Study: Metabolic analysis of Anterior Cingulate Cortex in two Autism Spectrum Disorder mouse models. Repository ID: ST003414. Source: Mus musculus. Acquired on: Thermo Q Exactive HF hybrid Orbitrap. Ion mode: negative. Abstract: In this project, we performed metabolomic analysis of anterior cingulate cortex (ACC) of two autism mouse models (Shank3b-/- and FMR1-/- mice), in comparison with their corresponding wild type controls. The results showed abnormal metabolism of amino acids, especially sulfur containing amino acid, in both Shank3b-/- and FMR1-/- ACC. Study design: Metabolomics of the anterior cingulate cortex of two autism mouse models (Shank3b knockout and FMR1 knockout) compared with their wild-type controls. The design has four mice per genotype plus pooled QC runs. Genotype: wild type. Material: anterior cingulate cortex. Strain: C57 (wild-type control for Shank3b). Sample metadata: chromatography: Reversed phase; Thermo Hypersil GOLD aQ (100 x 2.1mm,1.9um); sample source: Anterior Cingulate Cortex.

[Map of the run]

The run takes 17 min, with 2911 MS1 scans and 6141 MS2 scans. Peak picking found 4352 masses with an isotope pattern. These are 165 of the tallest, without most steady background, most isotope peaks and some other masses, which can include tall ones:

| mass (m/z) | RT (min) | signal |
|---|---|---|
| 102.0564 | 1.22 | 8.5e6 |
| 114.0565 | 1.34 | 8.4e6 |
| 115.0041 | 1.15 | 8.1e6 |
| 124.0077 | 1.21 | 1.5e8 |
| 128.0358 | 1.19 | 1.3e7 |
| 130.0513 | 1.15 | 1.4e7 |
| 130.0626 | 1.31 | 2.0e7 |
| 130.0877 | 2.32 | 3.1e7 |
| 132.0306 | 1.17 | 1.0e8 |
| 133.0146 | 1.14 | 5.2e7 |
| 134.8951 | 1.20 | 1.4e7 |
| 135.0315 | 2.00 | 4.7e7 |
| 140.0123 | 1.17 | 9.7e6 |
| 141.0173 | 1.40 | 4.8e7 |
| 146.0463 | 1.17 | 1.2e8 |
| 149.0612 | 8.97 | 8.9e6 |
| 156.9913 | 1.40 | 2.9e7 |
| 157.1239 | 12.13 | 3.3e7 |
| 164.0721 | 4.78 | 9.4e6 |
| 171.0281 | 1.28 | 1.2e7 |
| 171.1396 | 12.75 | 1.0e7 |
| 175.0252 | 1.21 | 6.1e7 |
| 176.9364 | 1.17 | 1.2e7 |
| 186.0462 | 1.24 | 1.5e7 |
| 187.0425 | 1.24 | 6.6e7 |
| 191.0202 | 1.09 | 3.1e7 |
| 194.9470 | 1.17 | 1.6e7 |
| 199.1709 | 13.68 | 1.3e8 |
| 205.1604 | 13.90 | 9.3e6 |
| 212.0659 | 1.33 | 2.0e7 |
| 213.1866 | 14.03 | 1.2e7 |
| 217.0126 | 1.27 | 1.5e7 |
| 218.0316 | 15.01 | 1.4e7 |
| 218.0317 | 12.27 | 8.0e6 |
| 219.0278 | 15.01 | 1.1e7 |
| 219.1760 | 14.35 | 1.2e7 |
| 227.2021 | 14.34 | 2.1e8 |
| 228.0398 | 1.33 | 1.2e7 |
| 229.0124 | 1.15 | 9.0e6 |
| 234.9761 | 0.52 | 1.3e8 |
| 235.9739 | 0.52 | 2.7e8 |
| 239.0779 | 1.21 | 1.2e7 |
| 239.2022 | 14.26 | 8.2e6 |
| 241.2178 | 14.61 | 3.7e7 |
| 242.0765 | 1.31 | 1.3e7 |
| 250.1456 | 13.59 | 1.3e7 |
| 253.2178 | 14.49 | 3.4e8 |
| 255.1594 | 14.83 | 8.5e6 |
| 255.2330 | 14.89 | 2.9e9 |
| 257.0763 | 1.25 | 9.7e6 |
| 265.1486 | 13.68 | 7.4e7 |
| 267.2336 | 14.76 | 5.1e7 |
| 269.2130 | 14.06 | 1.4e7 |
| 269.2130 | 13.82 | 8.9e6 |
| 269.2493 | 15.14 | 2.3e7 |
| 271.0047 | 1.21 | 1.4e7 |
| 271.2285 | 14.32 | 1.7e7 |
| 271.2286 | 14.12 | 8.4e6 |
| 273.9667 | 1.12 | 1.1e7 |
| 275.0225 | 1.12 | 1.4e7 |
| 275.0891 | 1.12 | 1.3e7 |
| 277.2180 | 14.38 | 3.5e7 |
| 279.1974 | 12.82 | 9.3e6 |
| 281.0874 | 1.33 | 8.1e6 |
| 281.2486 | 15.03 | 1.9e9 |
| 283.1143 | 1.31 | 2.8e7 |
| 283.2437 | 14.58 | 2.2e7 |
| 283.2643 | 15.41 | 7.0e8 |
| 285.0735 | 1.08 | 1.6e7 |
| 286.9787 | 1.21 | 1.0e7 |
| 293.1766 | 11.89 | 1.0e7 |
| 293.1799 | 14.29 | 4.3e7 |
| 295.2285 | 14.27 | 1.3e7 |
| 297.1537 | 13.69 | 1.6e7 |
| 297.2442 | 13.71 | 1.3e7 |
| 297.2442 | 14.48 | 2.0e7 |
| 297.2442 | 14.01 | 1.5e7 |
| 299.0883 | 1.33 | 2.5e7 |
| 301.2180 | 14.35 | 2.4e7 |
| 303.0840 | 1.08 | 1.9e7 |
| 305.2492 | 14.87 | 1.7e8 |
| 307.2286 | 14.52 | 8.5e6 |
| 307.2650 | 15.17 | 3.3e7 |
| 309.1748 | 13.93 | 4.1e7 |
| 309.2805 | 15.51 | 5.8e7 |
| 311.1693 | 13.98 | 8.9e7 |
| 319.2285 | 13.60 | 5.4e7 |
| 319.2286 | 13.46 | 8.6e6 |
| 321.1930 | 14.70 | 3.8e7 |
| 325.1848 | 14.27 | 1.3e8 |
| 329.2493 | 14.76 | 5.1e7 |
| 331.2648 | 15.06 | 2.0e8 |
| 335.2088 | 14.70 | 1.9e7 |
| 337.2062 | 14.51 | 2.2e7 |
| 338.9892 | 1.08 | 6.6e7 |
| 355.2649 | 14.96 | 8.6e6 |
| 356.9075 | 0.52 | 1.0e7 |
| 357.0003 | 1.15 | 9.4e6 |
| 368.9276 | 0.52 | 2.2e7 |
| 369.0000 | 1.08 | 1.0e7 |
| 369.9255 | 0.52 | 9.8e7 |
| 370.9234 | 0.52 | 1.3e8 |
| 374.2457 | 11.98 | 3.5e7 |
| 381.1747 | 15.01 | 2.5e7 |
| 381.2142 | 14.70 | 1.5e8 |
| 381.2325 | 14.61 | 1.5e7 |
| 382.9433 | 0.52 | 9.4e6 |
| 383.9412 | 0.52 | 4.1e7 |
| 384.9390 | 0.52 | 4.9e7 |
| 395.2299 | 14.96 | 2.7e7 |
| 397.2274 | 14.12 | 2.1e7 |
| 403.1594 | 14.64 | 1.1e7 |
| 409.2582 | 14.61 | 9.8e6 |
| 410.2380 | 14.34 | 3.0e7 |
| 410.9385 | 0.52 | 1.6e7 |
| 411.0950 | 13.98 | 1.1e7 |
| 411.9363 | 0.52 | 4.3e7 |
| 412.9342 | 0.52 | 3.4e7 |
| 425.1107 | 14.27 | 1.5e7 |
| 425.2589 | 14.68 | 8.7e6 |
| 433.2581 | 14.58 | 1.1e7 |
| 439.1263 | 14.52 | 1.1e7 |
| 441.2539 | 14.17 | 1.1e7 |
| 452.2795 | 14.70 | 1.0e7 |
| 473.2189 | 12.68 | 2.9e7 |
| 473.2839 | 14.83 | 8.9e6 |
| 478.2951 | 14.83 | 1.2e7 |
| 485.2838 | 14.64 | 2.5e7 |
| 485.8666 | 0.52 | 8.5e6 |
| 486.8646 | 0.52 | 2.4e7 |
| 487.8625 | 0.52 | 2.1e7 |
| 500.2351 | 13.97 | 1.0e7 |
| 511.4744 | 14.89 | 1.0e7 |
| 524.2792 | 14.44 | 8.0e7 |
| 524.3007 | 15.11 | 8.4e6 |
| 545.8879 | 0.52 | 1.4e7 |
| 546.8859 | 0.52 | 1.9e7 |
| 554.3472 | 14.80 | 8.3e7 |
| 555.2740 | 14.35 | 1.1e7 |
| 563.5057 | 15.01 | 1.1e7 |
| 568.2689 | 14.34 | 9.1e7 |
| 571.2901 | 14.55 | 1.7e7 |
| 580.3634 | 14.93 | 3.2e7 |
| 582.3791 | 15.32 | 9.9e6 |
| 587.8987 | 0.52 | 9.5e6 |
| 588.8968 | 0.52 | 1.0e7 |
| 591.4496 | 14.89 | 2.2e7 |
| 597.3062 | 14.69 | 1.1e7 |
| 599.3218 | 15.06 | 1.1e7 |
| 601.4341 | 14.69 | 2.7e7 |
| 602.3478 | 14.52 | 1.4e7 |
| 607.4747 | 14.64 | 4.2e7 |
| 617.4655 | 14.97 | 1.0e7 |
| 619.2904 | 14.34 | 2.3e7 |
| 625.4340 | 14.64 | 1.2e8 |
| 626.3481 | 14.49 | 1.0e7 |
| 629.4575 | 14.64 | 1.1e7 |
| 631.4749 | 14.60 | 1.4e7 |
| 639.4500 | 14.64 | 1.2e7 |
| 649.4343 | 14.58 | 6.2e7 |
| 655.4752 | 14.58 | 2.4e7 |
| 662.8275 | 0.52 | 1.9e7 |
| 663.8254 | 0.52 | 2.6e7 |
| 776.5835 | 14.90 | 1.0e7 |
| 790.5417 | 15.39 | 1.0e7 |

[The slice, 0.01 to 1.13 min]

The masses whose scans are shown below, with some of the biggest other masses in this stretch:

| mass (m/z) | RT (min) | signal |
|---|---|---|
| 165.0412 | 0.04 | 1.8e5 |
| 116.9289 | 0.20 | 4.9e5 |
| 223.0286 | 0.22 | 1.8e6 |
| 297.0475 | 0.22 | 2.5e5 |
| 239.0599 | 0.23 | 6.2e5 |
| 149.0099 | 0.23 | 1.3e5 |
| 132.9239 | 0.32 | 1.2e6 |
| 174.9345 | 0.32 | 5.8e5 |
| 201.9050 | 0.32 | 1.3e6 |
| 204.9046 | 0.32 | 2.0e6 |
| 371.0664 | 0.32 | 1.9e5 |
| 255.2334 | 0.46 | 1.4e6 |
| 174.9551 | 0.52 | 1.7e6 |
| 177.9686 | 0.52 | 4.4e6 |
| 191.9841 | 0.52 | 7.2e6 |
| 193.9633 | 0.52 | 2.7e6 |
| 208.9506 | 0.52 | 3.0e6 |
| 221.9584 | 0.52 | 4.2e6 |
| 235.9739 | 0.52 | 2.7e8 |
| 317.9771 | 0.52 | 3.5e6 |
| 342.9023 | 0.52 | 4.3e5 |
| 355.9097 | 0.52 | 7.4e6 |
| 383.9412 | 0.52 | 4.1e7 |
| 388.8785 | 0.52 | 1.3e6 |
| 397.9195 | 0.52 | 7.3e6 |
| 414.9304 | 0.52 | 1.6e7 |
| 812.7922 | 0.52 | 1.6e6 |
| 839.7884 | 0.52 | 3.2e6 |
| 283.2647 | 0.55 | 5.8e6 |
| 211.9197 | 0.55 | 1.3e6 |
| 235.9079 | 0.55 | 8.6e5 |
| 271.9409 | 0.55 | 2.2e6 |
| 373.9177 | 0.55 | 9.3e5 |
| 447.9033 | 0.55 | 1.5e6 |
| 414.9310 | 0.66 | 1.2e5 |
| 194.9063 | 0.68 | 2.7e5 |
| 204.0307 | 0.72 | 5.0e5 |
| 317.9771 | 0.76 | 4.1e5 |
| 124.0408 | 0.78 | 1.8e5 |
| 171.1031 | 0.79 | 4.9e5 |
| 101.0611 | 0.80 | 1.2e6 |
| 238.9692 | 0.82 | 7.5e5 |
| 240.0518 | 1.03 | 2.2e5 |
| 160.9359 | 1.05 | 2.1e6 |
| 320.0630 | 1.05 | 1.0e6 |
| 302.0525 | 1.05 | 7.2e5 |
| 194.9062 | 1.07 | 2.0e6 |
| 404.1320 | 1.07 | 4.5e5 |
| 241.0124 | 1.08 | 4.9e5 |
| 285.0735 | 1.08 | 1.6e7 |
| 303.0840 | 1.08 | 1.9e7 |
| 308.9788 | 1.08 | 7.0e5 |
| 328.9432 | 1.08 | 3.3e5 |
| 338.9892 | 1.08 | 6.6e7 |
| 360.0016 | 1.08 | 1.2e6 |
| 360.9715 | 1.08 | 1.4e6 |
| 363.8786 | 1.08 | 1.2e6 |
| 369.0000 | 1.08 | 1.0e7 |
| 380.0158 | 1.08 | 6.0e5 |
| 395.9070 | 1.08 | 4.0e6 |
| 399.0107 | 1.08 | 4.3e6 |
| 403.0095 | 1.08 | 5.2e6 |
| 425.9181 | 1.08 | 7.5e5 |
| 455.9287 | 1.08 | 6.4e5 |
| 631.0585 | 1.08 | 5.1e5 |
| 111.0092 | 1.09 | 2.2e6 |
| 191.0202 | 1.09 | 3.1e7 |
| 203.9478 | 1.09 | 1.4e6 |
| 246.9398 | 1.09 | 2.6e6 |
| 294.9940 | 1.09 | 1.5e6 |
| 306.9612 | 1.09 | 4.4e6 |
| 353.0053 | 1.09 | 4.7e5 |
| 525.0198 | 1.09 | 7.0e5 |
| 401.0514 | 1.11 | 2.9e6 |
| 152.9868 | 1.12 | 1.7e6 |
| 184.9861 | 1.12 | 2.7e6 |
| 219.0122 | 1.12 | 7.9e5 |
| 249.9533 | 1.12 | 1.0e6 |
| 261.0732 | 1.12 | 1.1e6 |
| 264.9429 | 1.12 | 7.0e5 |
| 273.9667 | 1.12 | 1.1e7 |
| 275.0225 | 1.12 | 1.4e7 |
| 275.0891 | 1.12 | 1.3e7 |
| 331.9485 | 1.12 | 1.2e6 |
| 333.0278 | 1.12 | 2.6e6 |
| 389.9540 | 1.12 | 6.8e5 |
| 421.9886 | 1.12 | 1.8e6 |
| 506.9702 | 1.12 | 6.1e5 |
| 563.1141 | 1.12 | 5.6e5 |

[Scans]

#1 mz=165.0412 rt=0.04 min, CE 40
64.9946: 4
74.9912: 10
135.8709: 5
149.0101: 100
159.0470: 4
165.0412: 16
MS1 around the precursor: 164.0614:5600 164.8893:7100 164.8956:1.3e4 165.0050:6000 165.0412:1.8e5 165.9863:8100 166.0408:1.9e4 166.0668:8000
Best ion formula, uncertain: C5H9O6-. Estimated probability 0.51.
Ranked candidates for C5H10O6 [M-H]-: Xylonic acid, O=C(O)C(O)C(O)C(O)CO 26%; something else 74%
Peak formulas, by exact mass: 149.0101: C4H5O6- loss of CH4; 165.0412: C5H9O6- (precursor)

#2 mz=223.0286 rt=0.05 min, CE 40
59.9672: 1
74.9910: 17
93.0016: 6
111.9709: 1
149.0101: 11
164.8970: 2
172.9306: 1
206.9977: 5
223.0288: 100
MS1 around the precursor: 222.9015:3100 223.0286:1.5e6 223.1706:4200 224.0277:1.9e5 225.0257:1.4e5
Level 4: C7H11O6S-.
Peak formulas, by exact mass: 74.9910: C2H3OS- loss of C5H8O5; 93.0016: C2H5O2S- loss of C5H6O4; 149.0101: C4H5O6- loss of C3H6S; 206.9977: C6H7O6S- loss of CH4; 223.0288: C7H11O6S- (precursor)

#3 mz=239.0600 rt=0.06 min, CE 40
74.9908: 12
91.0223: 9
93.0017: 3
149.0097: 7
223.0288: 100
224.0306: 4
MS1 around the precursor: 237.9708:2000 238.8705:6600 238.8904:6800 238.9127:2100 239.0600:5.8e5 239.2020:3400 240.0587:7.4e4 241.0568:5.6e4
Ranked ion formulas (unconfirmed): C8H15O6S-, score 0.90; C11H12ClN2O2-, score 0.10. If right, neutral C8H16O6S, [M-H]-. Under C8H15O6S-: assigned product ions: 223.0288 C7H11O6S-, 149.0097 C4H5O6-, 91.0223 C3H7OS-, 74.9908 C2H3OS-.

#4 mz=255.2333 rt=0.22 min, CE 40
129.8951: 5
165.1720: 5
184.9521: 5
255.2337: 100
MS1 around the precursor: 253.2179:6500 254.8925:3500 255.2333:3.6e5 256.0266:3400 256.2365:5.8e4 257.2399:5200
Best ion formula, uncertain: C16H31O2-.

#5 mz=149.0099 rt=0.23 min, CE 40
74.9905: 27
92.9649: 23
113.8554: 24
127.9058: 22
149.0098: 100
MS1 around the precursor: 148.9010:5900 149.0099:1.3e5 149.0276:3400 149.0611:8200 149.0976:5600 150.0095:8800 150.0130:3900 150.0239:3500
Likely inorganic or metal-containing ion. Estimated probability 0.65.

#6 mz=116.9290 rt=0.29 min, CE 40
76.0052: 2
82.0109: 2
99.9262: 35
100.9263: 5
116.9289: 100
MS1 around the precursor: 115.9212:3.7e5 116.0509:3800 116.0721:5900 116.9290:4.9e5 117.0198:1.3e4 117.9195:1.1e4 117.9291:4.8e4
Likely inorganic or metal-containing ion. Estimated probability 0.65.

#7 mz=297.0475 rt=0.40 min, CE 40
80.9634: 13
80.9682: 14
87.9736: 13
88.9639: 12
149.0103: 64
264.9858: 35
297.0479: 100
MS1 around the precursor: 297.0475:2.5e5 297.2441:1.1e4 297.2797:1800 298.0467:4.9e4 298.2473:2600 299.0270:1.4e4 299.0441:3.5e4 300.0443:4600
Likely inorganic or metal-containing ion. Estimated probability 0.65.

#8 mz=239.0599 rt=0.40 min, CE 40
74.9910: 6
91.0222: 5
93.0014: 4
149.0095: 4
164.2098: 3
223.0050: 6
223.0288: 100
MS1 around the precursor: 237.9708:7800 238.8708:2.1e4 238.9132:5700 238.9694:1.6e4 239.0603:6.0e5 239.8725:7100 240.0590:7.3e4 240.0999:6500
Ranked ion formulas (unconfirmed): C8H15O6S-, score 0.84; C11H12ClN2O2-, score 0.15. If right, neutral C8H16O6S, [M-H]-. Under C8H15O6S-: fragment formulas: 223.0288 C7H11O6S-, 149.0095 C4H5O6-, 91.0222 C3H7OS-, 74.9910 C2H3OS-.

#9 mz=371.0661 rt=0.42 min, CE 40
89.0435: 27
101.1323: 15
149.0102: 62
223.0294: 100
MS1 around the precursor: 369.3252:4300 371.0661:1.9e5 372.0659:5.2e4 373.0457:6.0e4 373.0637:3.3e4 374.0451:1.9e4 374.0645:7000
Likely inorganic or metal-containing ion. A better scan would help confirm this. Estimated probability 0.78.

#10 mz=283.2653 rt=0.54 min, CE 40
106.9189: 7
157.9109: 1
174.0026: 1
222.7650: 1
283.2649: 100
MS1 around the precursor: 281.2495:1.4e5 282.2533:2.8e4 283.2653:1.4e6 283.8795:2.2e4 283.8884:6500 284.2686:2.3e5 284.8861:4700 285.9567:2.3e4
Composition C18H35O2-; not identified further.

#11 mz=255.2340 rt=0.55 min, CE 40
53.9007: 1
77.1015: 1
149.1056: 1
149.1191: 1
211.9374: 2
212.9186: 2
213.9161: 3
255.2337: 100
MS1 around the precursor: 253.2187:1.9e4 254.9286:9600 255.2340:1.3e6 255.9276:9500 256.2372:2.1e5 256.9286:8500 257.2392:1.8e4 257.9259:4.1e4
Best ion formula, uncertain: C16H31O2-.

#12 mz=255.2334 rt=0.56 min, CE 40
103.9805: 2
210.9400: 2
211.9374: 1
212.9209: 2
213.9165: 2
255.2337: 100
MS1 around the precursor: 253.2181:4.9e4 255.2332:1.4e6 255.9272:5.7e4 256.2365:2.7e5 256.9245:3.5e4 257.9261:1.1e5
Best ion formula, uncertain: C16H31O2-. A better scan would help confirm this.

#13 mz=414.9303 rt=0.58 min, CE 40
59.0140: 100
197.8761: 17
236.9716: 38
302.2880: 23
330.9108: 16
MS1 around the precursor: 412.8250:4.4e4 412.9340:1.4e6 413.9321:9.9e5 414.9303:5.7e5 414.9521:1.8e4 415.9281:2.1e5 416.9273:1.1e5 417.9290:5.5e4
Likely inorganic or metal-containing ion. A better scan would help confirm this. Estimated probability 0.78.

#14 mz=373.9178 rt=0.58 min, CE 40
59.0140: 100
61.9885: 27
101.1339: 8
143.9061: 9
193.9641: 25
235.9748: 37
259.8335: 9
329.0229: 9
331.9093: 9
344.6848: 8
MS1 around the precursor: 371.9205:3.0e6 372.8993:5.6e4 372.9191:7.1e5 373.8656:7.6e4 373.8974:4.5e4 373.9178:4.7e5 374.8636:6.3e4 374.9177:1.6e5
No confident match or formula.

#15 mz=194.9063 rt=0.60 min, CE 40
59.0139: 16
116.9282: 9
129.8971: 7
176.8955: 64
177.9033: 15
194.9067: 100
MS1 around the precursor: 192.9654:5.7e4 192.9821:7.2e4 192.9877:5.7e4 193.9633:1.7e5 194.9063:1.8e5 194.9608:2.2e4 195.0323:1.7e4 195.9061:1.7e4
Likely inorganic or metal-containing ion. Estimated probability 0.80.

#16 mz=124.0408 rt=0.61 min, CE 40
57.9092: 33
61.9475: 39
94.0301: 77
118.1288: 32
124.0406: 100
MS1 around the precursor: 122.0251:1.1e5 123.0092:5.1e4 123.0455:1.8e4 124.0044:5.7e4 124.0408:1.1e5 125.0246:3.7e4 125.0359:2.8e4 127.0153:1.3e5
C6H6NO2-; most likely C6H7NO2 as [M-H]-. No structure assigned.

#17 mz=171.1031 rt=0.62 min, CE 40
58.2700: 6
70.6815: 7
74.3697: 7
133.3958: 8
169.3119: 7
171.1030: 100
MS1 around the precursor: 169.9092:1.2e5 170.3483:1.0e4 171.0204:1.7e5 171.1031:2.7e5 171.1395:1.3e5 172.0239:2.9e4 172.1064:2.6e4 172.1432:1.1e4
Composition C9H15O3-; not identified further. A better scan would help confirm this. The spectrum may be mixed.

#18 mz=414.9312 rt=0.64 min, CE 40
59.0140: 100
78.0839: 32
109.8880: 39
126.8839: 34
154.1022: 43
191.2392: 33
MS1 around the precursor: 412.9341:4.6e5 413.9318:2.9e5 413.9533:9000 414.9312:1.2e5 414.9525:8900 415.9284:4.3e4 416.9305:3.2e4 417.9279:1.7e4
Likely inorganic or metal-containing ion. A better scan would help confirm this. Estimated probability 0.78.

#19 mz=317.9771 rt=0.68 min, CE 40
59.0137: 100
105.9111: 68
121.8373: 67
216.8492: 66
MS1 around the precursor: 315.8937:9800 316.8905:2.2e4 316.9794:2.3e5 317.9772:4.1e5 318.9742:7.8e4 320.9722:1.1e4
Likely inorganic or metal-containing ion. Estimated probability 0.65.

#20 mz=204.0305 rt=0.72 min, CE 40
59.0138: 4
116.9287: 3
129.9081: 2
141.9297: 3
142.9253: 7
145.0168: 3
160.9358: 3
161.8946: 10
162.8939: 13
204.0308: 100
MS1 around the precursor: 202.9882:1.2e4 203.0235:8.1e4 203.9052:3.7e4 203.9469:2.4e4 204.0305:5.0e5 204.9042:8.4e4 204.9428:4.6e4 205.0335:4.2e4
Likely inorganic or metal-containing ion. Estimated probability 0.80.

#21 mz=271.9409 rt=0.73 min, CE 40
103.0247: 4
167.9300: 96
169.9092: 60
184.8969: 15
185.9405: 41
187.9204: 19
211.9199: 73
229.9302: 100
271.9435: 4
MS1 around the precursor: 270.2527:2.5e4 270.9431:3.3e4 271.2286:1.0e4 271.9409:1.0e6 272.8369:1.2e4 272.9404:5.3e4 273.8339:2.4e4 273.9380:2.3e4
Likely inorganic or metal-containing ion. Estimated probability 0.80.

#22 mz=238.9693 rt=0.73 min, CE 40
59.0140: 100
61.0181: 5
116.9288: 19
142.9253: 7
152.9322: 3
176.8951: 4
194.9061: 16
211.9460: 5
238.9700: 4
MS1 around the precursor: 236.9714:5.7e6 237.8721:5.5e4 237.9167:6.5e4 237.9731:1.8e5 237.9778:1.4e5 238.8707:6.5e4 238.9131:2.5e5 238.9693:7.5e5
Ranked ion formulas (unconfirmed): C6H7O6S2-, score 0.28.

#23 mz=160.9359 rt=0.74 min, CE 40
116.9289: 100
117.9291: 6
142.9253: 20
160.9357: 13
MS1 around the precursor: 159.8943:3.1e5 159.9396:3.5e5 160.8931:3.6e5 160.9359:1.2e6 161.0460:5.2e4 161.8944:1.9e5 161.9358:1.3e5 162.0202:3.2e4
Likely inorganic or metal-containing ion. Estimated probability 0.80.

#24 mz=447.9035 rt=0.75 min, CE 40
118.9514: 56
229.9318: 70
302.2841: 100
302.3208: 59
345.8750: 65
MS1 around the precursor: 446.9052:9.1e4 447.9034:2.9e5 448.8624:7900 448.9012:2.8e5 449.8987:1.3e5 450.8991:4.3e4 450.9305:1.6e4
Likely inorganic or metal-containing ion. A better scan would help confirm this. Estimated probability 0.78.

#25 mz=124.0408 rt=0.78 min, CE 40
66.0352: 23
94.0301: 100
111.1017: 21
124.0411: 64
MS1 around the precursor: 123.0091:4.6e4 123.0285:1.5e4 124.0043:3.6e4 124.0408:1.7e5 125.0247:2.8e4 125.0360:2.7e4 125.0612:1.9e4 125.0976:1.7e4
C6H6NO2-; most likely C6H7NO2 as [M-H]-. No structure assigned. Estimated probability 0.99.
Ranked candidates for C6H7NO2 [M-H]-: 5-(hydroxymethyl)-1H-pyrrole-2-carbaldehyde, O=Cc1ccc(CO)[nH]1 12%; something else 88%
Peak formulas, by exact mass: 66.0352: C4H4N- loss of C2H2O2; 94.0301: C5H4NO- loss of CH2O; 124.0411: C6H6NO2- (precursor)

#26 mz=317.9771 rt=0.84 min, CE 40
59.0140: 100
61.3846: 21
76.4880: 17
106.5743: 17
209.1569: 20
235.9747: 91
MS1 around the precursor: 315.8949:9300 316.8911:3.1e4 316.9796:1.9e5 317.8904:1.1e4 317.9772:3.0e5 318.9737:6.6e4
Likely salt cluster ion: C6H11NO8PNaK-. Estimated probability 0.89.

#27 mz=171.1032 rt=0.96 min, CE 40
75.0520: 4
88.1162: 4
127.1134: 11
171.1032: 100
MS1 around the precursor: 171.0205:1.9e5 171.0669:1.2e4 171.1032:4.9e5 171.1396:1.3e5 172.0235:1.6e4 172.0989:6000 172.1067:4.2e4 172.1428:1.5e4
Composition C9H15O3-; not identified further. Estimated probability 0.97.
Peak formulas, by exact mass: 127.1134: C8H15O- loss of CO2; 171.1032: C9H15O3- (precursor)

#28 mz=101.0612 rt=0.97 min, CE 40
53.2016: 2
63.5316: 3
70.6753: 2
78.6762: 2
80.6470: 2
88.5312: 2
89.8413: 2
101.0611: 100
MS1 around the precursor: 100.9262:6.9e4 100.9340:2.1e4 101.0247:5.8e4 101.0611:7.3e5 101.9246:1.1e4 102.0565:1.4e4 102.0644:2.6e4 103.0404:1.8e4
Best ion formula, uncertain: C5H9O2-. A better scan would help confirm this.

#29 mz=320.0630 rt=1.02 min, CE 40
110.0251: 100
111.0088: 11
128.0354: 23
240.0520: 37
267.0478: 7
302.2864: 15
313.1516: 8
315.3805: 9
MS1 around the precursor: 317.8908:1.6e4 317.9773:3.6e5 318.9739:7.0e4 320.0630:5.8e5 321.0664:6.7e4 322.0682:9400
C11H14NO10-; most likely C11H15NO10 as [M-H]-. No structure assigned. Estimated probability 0.97. Class: Carboxylic acids and derivatives.
Ranked candidates for C11H15NO10 [M-H]-: O=C(O)CCC(NC(=O)CC(O)(CC(=O)O)C(=O)O)C(=O)O 47%; O=C(O)CCC(NC(=O)C(O)(CC(=O)O)CC(=O)O)C(=O)O 30%; something else 23%
Peak formulas, by exact mass: 110.0251: C5H4NO2-; 111.0088: C5H3O3-; 128.0354: C5H6NO3- loss of C6H8O7; 240.0520: C10H10NO6- loss of CH4O4

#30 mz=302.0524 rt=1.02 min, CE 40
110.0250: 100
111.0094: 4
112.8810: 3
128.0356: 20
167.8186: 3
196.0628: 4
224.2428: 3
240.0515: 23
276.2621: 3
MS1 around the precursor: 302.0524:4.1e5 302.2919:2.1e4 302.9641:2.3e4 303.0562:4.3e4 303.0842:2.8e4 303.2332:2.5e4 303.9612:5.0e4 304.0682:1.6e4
Comes out with scan 29, and the two masses fit one molecule, C11H15NO10, as [M-H]- there and [M-H-H2O]- here. The ion is then C11H12NO9-.
Ranked candidates for C11H13NO9 [M-H]-: O=C(O)CCC(C(=O)O)N1C(=O)CC(O)(CC(=O)O)C1=O 12%; O=C(O)C=C(CC(=O)NC(CCC(=O)O)C(=O)O)C(=O)O (in silico) 11%; something else 77%
Peak formulas, by exact mass: 110.0250: C5H4NO2- loss of C6H8O7; 128.0356: C5H6NO3- loss of C6H6O6; 240.0515: C10H10NO6- loss of CH2O3

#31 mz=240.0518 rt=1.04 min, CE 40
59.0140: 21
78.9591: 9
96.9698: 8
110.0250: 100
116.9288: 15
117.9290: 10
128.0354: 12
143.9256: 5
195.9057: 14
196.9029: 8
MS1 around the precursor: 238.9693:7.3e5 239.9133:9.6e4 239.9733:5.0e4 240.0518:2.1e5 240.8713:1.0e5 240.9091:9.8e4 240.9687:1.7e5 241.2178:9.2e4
Comes out with scan 29, which has this ion among its fragments, so it may be a piece broken off in the ion source. Without that clue: Ranked ion formulas (unconfirmed): C10H10NO6-, score 0.93. If right, neutral C10H11NO6, [M-H]-. Under C10H10NO6-: assigned ions: 128.0354 C5H6NO3-, 110.0250 C5H4NO2-, 59.0140 C2H3O2-.

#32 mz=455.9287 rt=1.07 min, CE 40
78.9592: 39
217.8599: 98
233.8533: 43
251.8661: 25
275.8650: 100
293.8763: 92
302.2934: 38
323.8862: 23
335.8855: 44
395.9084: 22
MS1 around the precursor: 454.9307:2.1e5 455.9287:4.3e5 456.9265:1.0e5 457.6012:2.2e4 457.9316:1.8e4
Neutral losses: C2H4O2 to 395.9084, C5H8O4 to 323.8862, C6H10O5 to 293.8763, C6H12O6 to 275.8650.

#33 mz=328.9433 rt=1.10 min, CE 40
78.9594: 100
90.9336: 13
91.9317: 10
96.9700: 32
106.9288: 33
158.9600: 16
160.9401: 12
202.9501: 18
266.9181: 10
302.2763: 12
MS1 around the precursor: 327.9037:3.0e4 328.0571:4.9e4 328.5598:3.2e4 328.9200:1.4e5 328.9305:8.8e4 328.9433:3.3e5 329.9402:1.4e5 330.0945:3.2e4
Likely inorganic or metal-containing ion. Estimated probability 0.80.

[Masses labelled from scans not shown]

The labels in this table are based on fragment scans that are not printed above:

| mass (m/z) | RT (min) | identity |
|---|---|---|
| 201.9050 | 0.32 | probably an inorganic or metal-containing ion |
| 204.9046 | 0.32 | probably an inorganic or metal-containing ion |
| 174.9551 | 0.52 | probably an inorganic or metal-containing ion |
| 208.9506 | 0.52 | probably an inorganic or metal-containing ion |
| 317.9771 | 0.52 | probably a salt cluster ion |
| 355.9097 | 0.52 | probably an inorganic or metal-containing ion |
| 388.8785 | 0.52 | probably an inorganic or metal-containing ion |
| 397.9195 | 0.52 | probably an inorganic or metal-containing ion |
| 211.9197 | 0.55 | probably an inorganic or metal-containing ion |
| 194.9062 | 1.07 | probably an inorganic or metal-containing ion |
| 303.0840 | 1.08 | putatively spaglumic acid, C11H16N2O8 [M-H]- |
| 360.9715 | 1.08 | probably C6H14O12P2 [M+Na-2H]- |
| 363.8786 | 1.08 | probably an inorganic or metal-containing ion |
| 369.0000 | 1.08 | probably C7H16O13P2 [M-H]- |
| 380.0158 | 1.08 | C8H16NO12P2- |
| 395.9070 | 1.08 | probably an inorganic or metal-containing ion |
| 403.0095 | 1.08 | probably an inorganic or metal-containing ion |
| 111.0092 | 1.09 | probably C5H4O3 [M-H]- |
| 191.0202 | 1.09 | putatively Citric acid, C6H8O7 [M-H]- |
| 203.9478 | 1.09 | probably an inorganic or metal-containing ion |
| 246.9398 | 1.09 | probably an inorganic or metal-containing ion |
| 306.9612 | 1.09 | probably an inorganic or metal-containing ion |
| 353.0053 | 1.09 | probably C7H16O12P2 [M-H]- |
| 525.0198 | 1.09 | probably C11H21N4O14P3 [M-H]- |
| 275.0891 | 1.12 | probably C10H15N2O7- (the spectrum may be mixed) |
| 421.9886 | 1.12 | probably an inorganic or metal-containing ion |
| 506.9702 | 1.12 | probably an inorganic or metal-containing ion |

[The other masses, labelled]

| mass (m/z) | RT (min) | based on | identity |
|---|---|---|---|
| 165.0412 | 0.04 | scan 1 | tentatively C5H9O6- |
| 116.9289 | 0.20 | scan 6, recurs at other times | probably an inorganic or metal-containing ion (perhaps background, or a peak's tail) |
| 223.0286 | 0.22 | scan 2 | C7H11O6S- |
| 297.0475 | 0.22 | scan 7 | probably an inorganic or metal-containing ion |
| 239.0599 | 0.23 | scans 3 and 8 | unassigned |
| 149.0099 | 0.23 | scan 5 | probably an inorganic or metal-containing ion |
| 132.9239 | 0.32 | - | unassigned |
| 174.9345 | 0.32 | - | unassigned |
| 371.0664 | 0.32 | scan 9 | probably an inorganic or metal-containing ion |
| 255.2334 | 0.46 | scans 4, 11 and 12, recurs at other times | tentatively C16H31O2- (perhaps background, or a peak's tail) |
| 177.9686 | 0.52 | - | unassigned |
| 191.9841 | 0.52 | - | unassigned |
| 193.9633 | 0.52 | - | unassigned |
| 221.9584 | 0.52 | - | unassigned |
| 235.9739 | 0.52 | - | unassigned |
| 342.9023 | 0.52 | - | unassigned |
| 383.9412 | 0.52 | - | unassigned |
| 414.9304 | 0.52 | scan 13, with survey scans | probably an isotope peak of 412.9342 |
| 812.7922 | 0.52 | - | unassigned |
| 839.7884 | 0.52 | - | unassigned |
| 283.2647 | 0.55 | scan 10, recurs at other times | probably C18H35O2- (perhaps background, or a peak's tail) |
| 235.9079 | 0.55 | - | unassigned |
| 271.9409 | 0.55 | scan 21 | probably an inorganic or metal-containing ion |
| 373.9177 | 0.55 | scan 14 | unassigned |
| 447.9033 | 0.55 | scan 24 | probably an inorganic or metal-containing ion |
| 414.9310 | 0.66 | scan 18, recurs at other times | probably an inorganic or metal-containing ion (perhaps background, or a peak's tail) |
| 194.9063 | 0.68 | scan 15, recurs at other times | probably an inorganic or metal-containing ion (perhaps background, or a peak's tail) |
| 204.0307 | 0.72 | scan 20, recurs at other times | probably an inorganic or metal-containing ion (perhaps background, or a peak's tail) |
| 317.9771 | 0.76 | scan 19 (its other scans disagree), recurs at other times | probably an inorganic or metal-containing ion (perhaps background, or a peak's tail) |
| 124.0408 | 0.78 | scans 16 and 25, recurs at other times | probably C6H7NO2 [M-H]- (perhaps background, or a peak's tail) |
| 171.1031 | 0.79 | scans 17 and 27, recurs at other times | probably C9H15O3- (the spectrum may be mixed) (perhaps background, or a peak's tail) |
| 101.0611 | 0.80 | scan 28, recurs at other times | tentatively C5H9O2- (perhaps background, or a peak's tail) |
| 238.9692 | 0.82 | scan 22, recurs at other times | unassigned (perhaps background, or a peak's tail) |
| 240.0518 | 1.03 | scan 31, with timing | probably an in-source fragment of the molecule that gives 320.0630 (C11H15NO10) |
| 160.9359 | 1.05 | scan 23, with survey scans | probably an isotope peak of 158.9395 |
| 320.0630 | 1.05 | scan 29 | probably C11H15NO10 [M-H]- |
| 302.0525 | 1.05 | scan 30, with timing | probably [M-H-H2O]- of the molecule that gives 320.0630 (C11H15NO10) |
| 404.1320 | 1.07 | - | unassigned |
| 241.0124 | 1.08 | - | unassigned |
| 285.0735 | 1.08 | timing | probably [M-H-H2O]- of the molecule that gives 303.0840 (putatively spaglumic acid) |
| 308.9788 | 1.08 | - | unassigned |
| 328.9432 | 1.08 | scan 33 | probably an inorganic or metal-containing ion |
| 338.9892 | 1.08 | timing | probably [M-H]- of the molecule that gives 360.9715 (C6H14O12P2) |
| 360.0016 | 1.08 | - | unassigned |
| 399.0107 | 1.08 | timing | probably [M+CH3COO]- of the molecule that gives 360.9715 (C6H14O12P2) |
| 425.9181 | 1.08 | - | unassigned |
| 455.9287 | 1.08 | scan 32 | unassigned |
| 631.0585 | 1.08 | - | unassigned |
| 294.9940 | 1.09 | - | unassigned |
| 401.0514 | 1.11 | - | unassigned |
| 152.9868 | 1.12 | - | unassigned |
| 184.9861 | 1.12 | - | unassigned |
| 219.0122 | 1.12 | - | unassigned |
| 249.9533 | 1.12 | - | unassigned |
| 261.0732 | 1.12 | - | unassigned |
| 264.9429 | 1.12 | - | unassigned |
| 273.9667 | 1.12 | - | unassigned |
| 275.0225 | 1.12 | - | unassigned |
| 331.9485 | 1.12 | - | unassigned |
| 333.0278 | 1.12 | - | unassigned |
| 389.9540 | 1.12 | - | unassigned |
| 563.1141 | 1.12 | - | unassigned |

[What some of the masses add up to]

- At 1.05 min, 3 masses probably come from one molecule, C11H15NO10: 320.0630 [M-H]-, 302.0525 [M-H-H2O]- and 240.0518 fragment.
- At 1.08 min, 2 masses probably come from one molecule, putatively spaglumic acid (C11H16N2O8): 303.0840 [M-H]- and 285.0735 [M-H-H2O]-.
- At 1.08 min, 3 masses probably come from one molecule, C6H14O12P2: 360.9715 [M+Na-2H]-, 338.9892 [M-H]- and 399.0107 [M+CH3COO]-.